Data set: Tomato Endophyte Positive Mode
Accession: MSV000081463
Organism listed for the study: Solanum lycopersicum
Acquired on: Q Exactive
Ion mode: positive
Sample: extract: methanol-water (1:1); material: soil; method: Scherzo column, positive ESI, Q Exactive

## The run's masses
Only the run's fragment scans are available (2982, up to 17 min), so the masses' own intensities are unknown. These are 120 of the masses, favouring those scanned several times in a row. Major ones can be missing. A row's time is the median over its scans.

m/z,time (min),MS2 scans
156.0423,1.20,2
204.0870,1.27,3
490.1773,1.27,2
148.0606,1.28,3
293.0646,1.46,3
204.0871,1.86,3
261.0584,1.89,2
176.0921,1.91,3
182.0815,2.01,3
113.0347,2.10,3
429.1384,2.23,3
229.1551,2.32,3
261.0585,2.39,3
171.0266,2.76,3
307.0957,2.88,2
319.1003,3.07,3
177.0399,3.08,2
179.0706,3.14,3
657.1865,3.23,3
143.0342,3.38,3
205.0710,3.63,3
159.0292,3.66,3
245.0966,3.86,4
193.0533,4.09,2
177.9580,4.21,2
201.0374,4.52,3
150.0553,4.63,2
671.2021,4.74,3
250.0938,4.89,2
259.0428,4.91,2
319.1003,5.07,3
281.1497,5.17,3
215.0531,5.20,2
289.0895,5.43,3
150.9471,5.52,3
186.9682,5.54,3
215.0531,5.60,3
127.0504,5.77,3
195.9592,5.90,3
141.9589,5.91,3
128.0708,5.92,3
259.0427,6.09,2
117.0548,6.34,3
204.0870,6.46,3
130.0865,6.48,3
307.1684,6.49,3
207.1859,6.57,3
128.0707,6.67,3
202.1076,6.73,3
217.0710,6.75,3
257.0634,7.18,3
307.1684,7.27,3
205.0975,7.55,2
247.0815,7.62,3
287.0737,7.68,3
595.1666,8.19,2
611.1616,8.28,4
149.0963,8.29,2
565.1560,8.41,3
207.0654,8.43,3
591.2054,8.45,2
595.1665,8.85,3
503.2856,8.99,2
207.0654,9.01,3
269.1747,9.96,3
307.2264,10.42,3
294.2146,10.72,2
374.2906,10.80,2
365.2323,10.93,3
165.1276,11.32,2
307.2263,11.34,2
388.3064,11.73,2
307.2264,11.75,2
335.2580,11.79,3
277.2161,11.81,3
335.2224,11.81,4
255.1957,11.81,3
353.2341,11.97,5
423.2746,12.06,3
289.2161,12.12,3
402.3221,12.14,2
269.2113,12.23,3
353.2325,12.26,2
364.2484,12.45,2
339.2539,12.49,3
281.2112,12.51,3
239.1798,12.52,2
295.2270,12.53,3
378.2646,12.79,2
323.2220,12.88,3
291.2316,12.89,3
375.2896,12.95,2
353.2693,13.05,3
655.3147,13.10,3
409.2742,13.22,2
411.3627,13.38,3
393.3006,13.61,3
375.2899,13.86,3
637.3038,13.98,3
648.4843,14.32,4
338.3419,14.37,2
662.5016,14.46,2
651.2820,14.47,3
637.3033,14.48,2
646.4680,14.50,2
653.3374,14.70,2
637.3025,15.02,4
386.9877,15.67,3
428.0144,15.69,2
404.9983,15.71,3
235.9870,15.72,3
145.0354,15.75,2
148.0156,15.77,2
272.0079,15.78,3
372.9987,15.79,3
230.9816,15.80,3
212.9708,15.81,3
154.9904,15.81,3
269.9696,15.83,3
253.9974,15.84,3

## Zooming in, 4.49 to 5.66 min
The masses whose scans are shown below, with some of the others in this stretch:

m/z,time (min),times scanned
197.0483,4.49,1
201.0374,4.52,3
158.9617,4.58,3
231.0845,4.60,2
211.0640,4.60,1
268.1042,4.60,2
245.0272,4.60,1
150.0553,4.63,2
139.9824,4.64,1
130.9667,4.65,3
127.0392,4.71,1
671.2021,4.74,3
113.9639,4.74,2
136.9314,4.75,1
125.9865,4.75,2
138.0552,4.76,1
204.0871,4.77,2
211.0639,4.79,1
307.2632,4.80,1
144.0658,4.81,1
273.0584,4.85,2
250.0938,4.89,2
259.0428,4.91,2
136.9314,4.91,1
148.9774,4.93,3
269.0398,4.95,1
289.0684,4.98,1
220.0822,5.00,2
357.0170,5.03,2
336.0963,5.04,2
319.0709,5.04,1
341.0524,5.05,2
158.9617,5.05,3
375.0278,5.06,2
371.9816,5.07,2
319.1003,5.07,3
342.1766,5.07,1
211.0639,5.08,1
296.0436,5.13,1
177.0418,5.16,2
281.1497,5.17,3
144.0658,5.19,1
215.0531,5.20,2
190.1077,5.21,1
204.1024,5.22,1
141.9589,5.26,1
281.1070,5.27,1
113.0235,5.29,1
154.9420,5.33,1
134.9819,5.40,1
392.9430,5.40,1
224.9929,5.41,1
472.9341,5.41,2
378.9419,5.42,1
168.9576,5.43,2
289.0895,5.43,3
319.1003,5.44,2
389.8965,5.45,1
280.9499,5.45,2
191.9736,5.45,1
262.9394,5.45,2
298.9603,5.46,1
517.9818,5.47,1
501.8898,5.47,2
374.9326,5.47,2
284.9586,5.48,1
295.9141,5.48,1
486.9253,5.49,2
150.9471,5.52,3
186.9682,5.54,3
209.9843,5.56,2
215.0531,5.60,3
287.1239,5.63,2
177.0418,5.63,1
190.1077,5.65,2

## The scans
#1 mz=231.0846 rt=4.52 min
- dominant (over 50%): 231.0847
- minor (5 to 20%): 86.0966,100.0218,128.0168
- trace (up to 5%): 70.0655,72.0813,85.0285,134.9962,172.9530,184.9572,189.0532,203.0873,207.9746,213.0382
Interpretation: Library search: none. No confident formula. Small ions: 85.0285 C4H5O2+, 72.0813 C4H10N+, 70.0655 C4H8N+. Commonly read as 70.0655 (proline immonium), though other structures fit.

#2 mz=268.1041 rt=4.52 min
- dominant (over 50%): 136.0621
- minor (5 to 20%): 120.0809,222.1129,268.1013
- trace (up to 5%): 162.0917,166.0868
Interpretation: Likely Adenosine, Nc1ncnc2c1ncn2C1OC(CO)C(O)C1O (C10H13N5O4, [M+H]+). (p = 0.83).
Peak assignments:
120.0809 C8H10N+
136.0621 C5H6N5+ protonated adenine
Possible structures for C10H13N5O4 [M+H]+ (probability):
Adenosine, Nc1ncnc2c1ncn2C1OC(CO)C(O)C1O: 83%
not listed: 17%

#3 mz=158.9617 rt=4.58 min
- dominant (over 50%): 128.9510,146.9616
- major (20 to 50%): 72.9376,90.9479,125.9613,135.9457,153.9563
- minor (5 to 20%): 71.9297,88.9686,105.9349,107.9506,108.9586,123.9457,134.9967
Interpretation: Likely salt cluster ion. (p = 0.80)

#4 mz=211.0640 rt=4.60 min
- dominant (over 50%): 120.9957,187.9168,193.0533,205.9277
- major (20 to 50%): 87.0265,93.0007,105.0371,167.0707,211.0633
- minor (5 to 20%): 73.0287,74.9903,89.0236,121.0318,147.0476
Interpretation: Likely formula C7H14O5S ([M+H]+, ion C7H15O5S+). (p = 0.89).
Peak assignments:
73.0287 C3H5O2+
74.9903 C2H3OS+
87.0265 C4H7S+
89.0236 C3H5O3+
93.0007 C2H5O2S+
105.0371 C4H9OS+
120.9957 C3H5O3S+ (C4H10O2 lost)
121.0318 C4H9O2S+ (C3H6O3 lost)
147.0476 C6H11O2S+ (CH2O2 + H2O lost)
193.0533 C7H13O4S+ (H2O lost)
211.0633 C7H15O5S+ precursor

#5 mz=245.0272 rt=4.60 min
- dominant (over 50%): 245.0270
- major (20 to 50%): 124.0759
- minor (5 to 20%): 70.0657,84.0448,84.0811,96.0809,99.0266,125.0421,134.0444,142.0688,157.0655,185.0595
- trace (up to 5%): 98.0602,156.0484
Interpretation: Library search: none. No confident formula.

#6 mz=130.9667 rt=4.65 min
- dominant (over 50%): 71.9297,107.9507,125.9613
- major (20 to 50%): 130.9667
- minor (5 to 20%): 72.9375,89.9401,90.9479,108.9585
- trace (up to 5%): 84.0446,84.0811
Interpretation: Likely inorganic or metal-containing ion. (p = 0.80)

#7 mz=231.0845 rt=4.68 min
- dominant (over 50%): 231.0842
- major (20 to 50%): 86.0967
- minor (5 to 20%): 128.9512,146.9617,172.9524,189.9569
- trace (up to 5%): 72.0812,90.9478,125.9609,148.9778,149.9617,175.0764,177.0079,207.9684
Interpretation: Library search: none. No confident formula. Small ions: 72.0812 C4H10N+.

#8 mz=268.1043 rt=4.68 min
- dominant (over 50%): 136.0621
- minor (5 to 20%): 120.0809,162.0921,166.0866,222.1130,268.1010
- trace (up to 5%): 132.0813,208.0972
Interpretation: Likely Adenosine, Nc1ncnc2c1ncn2C1OC(CO)C(O)C1O (C10H13N5O4, [M+H]+). (p = 0.80). Likely class: Purine nucleosides.
Peak assignments:
120.0809 C8H10N+
136.0621 C5H6N5+ protonated adenine
Possible structures for C10H13N5O4 [M+H]+ (probability):
Adenosine, Nc1ncnc2c1ncn2C1OC(CO)C(O)C1O: 80%
not listed: 20%

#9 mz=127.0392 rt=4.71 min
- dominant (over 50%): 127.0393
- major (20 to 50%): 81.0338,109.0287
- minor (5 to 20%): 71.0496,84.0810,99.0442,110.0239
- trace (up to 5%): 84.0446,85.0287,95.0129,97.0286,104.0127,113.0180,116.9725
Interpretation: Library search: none. No confident formula. Mass differences fit H2O to 109.0287, CO to 99.0442, CH2O2 to 81.0338. Small ions: 109.0287 C6H5O2+, 99.0442 C5H7O2+, 97.0286 C5H5O2+, 95.0129 C5H3O2+, 85.0287 C4H5O2+, 81.0338 C5H5O+, 71.0496 C4H7O+.

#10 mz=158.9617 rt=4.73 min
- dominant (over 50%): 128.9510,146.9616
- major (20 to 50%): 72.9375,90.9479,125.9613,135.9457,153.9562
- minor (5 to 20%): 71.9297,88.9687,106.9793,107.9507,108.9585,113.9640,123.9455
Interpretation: Likely salt cluster ion. (p = 0.80)

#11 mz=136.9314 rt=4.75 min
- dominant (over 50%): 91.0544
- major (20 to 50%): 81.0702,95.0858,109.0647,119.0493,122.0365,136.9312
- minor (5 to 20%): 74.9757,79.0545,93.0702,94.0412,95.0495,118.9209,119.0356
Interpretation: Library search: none. No confident formula.

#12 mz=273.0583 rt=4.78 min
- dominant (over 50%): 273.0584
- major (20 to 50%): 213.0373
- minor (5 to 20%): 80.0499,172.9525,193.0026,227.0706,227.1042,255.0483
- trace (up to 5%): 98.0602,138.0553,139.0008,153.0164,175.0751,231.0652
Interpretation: Ion formula C9H14NaO8+; adduct and structure open. This scan alone may not settle the call.

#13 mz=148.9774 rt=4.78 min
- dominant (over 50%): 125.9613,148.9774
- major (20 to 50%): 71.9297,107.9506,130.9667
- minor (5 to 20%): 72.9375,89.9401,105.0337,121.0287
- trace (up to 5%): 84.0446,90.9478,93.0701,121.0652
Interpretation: Probably not a sample metabolite as such: iron adduct ion, FeC2H7NO3+. (p = 0.97)

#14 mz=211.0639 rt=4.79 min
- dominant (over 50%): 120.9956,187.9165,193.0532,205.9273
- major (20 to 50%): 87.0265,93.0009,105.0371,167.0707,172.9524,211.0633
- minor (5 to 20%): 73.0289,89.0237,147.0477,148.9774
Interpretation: Likely formula C7H14O5S ([M+H]+, ion C7H15O5S+). (p = 0.72).
Peak assignments:
73.0289 C3H5O2+
87.0265 C4H7S+
89.0237 C3H5O3+
93.0009 C2H5O2S+
105.0371 C4H9OS+
120.9956 C3H5O3S+ (C4H10O2 lost)
147.0477 C6H11O2S+ (CH2O2 + H2O lost)
193.0532 C7H13O4S+ (H2O lost)
211.0633 C7H15O5S+ precursor

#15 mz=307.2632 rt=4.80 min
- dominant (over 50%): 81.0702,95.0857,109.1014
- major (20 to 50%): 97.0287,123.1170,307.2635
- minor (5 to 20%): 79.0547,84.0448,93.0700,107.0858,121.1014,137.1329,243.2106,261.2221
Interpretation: Likely formula C20H34O2 ([M+H]+, ion C20H35O2+). (p = 0.96). Likely class: Fatty Acyls.
Peak assignments:
79.0547 C6H7+
81.0702 C6H9+
93.0700 C7H9+
95.0857 C7H11+
97.0287 C5H5O2+
107.0858 C8H11+
109.1014 C8H13+
121.1014 C9H13+
123.1170 C9H15+
137.1329 C10H17+
243.2106 C18H27+
261.2221 C18H29O+ (C2H6O lost)
307.2635 C20H35O2+ precursor

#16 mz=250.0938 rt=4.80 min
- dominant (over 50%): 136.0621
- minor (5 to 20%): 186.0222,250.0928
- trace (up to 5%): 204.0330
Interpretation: Ion formula C10H12N5O3+; adduct and structure open. (p = 1.00).
Peak assignments:
136.0621 C5H6N5+
250.0928 C10H12N5O3+ precursor

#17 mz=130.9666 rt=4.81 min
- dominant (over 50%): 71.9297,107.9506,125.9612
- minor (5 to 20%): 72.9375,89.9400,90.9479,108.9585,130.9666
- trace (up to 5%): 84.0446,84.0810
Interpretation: Likely inorganic or metal-containing ion. (p = 0.80)

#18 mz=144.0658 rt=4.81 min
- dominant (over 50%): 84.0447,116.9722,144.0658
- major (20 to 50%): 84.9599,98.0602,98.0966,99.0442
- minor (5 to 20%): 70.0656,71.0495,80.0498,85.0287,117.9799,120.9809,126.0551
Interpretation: Ion formula C6H10NO3+; adduct and structure open. May be an in-source fragment. (p = 0.92).
Peak assignments:
70.0656 C4H8N+ (C2H2O3 lost)
71.0495 C4H7O+ (C2H3NO2 lost)
80.0498 C5H6N+ (CH2O2 + H2O lost)
84.0447 C4H6NO+ (C2H4O2 lost)
85.0287 C4H5O2+ (C2H5NO lost)
98.0602 C5H8NO+ (CH2O2 lost)
99.0442 C5H7O2+ (CH3NO lost)
126.0551 C6H8NO2+ (H2O lost)
144.0658 C6H10NO3+ precursor

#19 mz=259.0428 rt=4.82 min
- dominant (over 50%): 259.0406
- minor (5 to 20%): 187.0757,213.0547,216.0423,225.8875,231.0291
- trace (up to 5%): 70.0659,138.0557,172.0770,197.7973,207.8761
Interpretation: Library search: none. No confident formula. Small ions: 138.0557 C7H8NO2+.

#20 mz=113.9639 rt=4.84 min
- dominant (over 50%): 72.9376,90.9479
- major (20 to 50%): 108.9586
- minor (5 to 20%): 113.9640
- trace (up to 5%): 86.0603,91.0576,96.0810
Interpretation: Probably not a sample metabolite as such: iron adduct ion, FeC2H4NO+. (p = 0.97)

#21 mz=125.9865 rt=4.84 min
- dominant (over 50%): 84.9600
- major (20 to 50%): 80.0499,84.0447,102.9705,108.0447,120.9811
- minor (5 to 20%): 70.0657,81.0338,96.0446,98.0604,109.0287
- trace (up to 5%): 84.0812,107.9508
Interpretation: Probably not a sample metabolite as such: calcium adduct ion, CaC3H4NO2+. (p = 0.65)

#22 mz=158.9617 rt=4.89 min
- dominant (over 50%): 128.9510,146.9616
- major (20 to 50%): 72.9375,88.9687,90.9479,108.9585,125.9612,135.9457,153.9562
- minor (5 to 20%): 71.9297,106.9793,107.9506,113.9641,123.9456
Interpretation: Likely salt cluster ion. (p = 0.80)

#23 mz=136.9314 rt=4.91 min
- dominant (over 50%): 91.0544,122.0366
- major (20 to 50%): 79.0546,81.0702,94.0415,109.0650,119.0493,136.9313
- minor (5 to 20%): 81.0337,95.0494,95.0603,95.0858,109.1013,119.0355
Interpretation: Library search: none. No confident formula.

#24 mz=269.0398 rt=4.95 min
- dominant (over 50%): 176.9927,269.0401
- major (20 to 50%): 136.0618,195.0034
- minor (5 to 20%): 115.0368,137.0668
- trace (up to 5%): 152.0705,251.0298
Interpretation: Likely formula C6H15O8P ([M+Na]+, ion C6H15NaO8P+). (p = 0.96).
Peak assignments:
115.0368 C3H8NaO3+
176.9927 C3H7NaO5P+ (C3H8O3 lost)
195.0034 C3H9NaO6P+ (C3H6O2 lost)
269.0401 C6H15NaO8P+ precursor
Possible structures for C6H15O8P [M+Na]+ (probability):
glycero-3-phospho-(1'-glycerol), O=P(O)(OCC(O)CO)OCC(O)CO: 51%
bis(1,3-dihydroxypropan-2-yl) hydrogen phosphate, O=P(O)(OC(CO)CO)OC(CO)CO: 7%
O=P(O)(OCC(O)CO)OC(CO)CO: 4%
not listed: 38%

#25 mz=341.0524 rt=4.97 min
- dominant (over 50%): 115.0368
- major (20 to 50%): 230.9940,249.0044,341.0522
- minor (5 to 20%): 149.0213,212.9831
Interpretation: [M+Na]+ of C9H18O10S; probably O=S(=O)(O)CC1OC(OCC(O)CO)C(O)C(O)C1O or a near isomer. (p = 0.71).
Peak assignments:
115.0368 C3H8NaO3+
249.0044 C6H10NaO7S+ (C3H8O3 lost)
341.0522 C9H18NaO10S+ precursor

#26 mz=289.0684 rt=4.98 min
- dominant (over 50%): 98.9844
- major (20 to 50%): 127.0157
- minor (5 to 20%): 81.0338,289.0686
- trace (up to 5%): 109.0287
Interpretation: Likely formula C8H17O9P ([M+H]+, ion C8H18O9P+). (p = 0.77).
Peak assignments:
81.0338 C5H5O+
98.9844 H4O4P+
127.0157 C2H8O4P+
289.0686 C8H18O9P+ precursor
Possible structures for C8H17O9P [M+H]+ (probability):
ethyl (2,3,4,5,6-pentahydroxycyclohexyl) hydrogen phosphate, CCOP(=O)(O)OC1C(O)C(O)C(O)C(O)C1O: 46%
not listed: 54%

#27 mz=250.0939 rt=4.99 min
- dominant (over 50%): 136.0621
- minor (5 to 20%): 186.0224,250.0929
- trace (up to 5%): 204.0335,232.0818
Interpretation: Ion formula C10H12N5O3+; adduct and structure open. (p = 1.00).
Peak assignments:
136.0621 C5H6N5+
250.0929 C10H12N5O3+ precursor

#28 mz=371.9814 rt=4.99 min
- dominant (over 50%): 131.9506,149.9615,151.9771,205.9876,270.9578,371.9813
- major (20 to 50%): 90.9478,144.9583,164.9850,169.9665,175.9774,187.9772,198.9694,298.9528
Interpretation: Likely inorganic or metal-containing ion. (p = 0.80)

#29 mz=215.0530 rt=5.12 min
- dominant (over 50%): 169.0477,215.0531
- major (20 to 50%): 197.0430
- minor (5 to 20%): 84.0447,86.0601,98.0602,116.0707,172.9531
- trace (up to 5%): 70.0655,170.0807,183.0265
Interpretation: Likely formula C7H12O6 ([M+Na]+, ion C7H12NaO6+). (p = 0.97).
Peak assignments:
169.0477 C6H10NaO4+ (CH2O2 lost)
197.0430 C7H10NaO5+ (H2O lost)
215.0531 C7H12NaO6+ precursor

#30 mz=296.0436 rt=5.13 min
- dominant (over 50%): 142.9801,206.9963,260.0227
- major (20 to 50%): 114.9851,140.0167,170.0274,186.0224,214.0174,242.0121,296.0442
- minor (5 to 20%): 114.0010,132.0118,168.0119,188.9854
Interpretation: Likely formula C9H13NO8S ([M+H]+, ion C9H14NO8S+). (p = 0.83).
Peak assignments:
114.0010 C4H4NOS+
114.9851 C4H3O2S+
132.0118 C4H6NO2S+
140.0167 C6H6NOS+
142.9801 C5H3O3S+
168.0119 C7H6NO2S+
170.0274 C7H8NO2S+
186.0224 C7H8NO3S+
188.9854 C6H5O5S+
206.9963 C6H7O6S+ (C3H7NO2 lost)
214.0174 C8H8NO4S+
242.0121 C9H8NO5S+ (3 H2O lost)
260.0227 C9H10NO6S+ (2 H2O lost)
296.0442 C9H14NO8S+ precursor
Possible structures for C9H13NO8S [M+H]+ (probability):
NC(CSC(C(=O)O)C(CC(=O)O)C(=O)O)C(=O)O (in silico): 21%
not listed: 79%

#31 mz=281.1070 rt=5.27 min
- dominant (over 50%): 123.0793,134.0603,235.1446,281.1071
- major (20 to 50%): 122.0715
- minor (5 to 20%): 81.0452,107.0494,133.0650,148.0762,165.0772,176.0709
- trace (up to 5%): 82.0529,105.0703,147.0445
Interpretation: Tentatively Cc1ncc(Cn2c(C)c(CCO)sc2=O)c(N)n1 (C12H16N4O2S, [M+H]+). This scan alone may not settle the call. (p = 0.60).
Peak assignments:
81.0452 C4H5N2+
107.0494 C7H7O+
122.0715 C6H8N3+
123.0793 C6H9N3+•
133.0650 C9H9O+
134.0603 C8H8NO+
147.0445 C9H7O2+
148.0762 C9H10NO+
165.0772 C7H9N4O+
176.0709 C10H10NO2+
281.1071 C12H17N4O2S+ precursor
Possible structures for C12H16N4O2S [M+H]+ (probability):
Cc1ncc(Cn2c(C)c(CCO)sc2=O)c(N)n1: 60%
not listed: 40%

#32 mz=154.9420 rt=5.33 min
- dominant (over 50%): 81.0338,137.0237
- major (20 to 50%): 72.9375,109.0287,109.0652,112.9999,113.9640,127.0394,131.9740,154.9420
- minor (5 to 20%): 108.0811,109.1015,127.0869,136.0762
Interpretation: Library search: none. No confident formula.

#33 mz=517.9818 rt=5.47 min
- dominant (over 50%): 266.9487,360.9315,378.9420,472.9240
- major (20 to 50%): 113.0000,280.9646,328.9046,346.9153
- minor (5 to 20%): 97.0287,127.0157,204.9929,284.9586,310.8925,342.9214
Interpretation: Likely inorganic or metal-containing ion. (p = 0.65)

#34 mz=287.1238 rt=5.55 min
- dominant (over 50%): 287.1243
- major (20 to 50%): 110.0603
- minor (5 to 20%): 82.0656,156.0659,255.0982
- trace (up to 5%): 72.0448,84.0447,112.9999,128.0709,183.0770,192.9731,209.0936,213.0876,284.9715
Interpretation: Best ion formula, uncertain: C12H19N2O6+. (p = 0.65).
Peak assignments:
72.0448 C3H6NO+
82.0656 C5H8N+
84.0447 C4H6NO+
110.0603 C6H8NO+
128.0709 C6H10NO2+
156.0659 C7H10NO3+
183.0770 C8H11N2O3+
213.0876 C9H13N2O4+ (C3H6O2 lost)
255.0982 C11H15N2O5+ (CH4O lost)
287.1243 C12H19N2O6+ precursor

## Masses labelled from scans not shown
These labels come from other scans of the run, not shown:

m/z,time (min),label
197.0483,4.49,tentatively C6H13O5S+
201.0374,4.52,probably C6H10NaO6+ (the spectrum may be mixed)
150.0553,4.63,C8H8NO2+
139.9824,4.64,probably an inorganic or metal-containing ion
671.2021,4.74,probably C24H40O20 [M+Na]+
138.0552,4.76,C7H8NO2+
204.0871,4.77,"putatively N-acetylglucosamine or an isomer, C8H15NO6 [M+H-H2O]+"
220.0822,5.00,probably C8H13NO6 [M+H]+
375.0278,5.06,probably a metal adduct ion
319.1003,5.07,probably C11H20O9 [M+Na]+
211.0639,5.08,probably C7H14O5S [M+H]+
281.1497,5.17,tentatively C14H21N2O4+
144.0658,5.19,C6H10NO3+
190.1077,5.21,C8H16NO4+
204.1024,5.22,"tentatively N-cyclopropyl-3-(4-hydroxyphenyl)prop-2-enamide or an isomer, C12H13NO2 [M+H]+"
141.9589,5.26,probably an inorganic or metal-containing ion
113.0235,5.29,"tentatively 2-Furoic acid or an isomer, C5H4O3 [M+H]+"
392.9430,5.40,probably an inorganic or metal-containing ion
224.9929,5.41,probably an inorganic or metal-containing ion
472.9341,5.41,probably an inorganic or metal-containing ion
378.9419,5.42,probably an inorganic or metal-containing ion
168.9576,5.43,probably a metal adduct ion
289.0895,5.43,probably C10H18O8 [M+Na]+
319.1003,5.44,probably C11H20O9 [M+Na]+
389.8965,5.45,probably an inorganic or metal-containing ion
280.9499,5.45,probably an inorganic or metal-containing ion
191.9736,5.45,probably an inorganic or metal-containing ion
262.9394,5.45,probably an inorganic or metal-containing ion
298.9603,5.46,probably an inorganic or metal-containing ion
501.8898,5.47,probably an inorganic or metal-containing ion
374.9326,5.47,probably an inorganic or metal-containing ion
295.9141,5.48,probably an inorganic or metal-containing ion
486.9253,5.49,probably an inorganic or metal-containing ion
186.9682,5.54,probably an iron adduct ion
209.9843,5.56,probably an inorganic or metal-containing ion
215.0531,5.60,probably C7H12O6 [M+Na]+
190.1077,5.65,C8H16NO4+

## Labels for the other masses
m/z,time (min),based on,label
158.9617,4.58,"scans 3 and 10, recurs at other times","probably a salt cluster ion (perhaps background, or a peak's tail)"
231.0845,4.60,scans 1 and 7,unassigned
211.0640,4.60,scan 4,probably C7H14O5S [M+H]+
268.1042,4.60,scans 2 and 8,"likely Adenosine, C10H13N5O4 [M+H]+"
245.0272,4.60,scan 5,unassigned
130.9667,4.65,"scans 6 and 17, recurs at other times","probably an inorganic or metal-containing ion (perhaps background, or a peak's tail)"
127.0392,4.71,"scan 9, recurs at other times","unassigned (perhaps background, or a peak's tail)"
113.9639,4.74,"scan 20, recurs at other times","probably an iron adduct ion (perhaps background, or a peak's tail)"
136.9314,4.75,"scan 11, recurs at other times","unassigned (perhaps background, or a peak's tail)"
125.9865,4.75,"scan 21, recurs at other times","probably a calcium adduct ion (perhaps background, or a peak's tail)"
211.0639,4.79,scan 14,probably C7H14O5S [M+H]+
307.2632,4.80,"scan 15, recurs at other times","probably C20H34O2 [M+H]+ (perhaps background, or a peak's tail)"
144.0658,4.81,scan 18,C6H10NO3+
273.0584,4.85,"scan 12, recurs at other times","probably C9H14NaO8+ (perhaps background, or a peak's tail)"
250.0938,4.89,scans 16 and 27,C10H12N5O3+
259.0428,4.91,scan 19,unassigned
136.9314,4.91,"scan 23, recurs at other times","unassigned (perhaps background, or a peak's tail)"
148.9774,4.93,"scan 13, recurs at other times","probably an iron adduct ion (perhaps background, or a peak's tail)"
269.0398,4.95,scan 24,probably C6H15O8P [M+Na]+
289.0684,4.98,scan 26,probably C8H17O9P [M+H]+
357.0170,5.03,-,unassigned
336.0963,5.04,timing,probably [M+NH4]+ of the molecule that gives 341.0524 (likely O=S(=O)(O)CC1OC(OCC(O)CO)C(O)C(O)C1O or an isomer)
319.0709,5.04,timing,probably [M+H]+ of the molecule that gives 341.0524 (likely O=S(=O)(O)CC1OC(OCC(O)CO)C(O)C(O)C1O or an isomer)
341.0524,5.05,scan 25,"likely O=S(=O)(O)CC1OC(OCC(O)CO)C(O)C(O)C1O or an isomer, C9H18O10S [M+Na]+"
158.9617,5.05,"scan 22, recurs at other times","probably a salt cluster ion (perhaps background, or a peak's tail)"
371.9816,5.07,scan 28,probably an inorganic or metal-containing ion
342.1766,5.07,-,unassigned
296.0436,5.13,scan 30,probably C9H13NO8S [M+H]+
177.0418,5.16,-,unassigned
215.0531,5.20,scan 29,probably C7H12O6 [M+Na]+
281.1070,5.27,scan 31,"tentatively Cc1ncc(Cn2c(C)c(CCO)sc2=O)c(N)n1, C12H16N4O2S [M+H]+"
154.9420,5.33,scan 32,unassigned
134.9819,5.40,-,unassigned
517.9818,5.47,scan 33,probably an inorganic or metal-containing ion
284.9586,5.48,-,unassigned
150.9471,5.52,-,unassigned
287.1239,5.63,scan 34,tentatively C12H19N2O6+
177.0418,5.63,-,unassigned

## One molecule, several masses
- At 5.05 min, 3 masses probably come from one molecule, likely O=S(=O)(O)CC1OC(OCC(O)CO)C(O)C(O)C1O or an isomer (C9H18O10S): 341.0524 [M+Na]+, 319.0709 [M+H]+ and 336.0963 [M+NH4]+.